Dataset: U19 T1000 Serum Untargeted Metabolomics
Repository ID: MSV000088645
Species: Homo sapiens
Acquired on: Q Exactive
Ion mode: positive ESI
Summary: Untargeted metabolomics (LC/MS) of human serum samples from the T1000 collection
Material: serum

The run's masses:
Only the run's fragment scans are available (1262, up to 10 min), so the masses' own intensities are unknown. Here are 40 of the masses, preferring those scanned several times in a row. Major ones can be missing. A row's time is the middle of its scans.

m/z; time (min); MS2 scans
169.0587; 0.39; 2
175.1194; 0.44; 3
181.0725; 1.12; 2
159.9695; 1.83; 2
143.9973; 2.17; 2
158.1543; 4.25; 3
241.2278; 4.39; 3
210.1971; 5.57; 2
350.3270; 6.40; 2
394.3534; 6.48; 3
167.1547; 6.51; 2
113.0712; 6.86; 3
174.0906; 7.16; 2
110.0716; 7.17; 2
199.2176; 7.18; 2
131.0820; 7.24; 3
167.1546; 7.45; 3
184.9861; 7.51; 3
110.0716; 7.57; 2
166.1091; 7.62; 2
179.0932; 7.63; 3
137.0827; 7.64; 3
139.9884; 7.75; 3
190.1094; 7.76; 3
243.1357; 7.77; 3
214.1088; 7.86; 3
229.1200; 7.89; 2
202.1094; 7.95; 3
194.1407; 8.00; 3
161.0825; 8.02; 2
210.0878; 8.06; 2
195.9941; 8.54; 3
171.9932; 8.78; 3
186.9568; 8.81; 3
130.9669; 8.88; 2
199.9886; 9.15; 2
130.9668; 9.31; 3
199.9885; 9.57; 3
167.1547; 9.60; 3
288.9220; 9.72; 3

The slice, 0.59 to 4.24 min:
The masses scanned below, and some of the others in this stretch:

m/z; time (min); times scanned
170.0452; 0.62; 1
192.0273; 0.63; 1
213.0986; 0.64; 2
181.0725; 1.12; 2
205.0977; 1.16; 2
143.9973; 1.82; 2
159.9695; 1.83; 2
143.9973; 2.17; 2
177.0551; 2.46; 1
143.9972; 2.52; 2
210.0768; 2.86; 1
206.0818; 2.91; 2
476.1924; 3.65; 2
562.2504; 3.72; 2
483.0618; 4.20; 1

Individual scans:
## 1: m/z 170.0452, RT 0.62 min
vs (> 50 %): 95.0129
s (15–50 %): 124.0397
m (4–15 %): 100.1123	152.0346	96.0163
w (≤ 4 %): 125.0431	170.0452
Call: [M+H]+ of C7H7NO4: N-(2-furoyl)glycine, O=C(O)CNC(=O)c1ccco1. Confidence 0.96. Likely class: Carboxylic acids and derivatives.
Candidates for C7H7NO4 [M+H]+, with the chance of each: N-(2-furoyl)glycine, O=C(O)CNC(=O)c1ccco1 0.96 | other 0.04
Fragment ions: 95.0129: C5H3O2+ from *C(=O)c1ccco1 | 124.0397: C6H6NO2+ | 152.0346: C7H6NO3+ | 170.0452: precursor

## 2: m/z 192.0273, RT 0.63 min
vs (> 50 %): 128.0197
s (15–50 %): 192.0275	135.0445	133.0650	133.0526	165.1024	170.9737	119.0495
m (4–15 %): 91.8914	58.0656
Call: Comes out with scan 1, and together they fit one molecule, C7H7NO4, as [M+H]+ there and [M+Na]+ here. That would make the ion C7H7NNaO4+.

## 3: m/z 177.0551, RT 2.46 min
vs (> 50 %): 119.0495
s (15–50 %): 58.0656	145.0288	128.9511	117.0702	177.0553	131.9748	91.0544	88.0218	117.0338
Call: Likely formula C10H8O3 ([M+H]+, ion C10H9O3+).

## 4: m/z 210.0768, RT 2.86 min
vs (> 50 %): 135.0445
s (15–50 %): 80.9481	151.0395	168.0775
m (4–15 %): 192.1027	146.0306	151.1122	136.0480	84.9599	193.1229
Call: Ion formula probably C10H12NO4+. Confidence 0.57.
Fragment ions: 135.0445: C8H7O2+ | 151.0395: C8H7O3+

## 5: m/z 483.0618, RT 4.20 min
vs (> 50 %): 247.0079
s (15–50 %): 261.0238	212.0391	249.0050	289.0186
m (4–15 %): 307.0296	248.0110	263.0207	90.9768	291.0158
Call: Ion formula probably C22H21Cl2O8+. This ion alone may not settle the call. Confidence 0.88.
Fragment ions: 212.0391: C14H9Cl+• | 247.0079: C14H9Cl2+ | 261.0238: C15H11Cl2+ | 289.0186: C16H11Cl2O+ | 307.0296: C16H13Cl2O2+

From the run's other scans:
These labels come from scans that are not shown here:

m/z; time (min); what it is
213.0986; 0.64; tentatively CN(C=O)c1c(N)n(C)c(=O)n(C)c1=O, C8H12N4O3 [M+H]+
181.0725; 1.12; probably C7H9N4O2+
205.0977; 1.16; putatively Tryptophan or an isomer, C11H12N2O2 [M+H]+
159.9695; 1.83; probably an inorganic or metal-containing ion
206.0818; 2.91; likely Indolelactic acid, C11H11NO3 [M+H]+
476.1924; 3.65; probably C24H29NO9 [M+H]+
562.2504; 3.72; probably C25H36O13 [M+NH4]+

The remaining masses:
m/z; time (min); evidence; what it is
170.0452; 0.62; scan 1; N-(2-furoyl)glycine, C7H7NO4 [M+H]+
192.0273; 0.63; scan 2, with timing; probably [M+Na]+ of the molecule that gives 170.0452 (N-(2-furoyl)glycine)
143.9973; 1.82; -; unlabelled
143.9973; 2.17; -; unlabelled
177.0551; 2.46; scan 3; probably C10H8O3 [M+H]+
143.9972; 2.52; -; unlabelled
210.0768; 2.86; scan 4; tentatively C10H12NO4+
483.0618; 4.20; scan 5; tentatively C22H21Cl2O8+

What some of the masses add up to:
- At 0.62 min, 2 masses probably come from one molecule, N-(2-furoyl)glycine (C7H7NO4): 170.0452 [M+H]+ and 192.0273 [M+Na]+.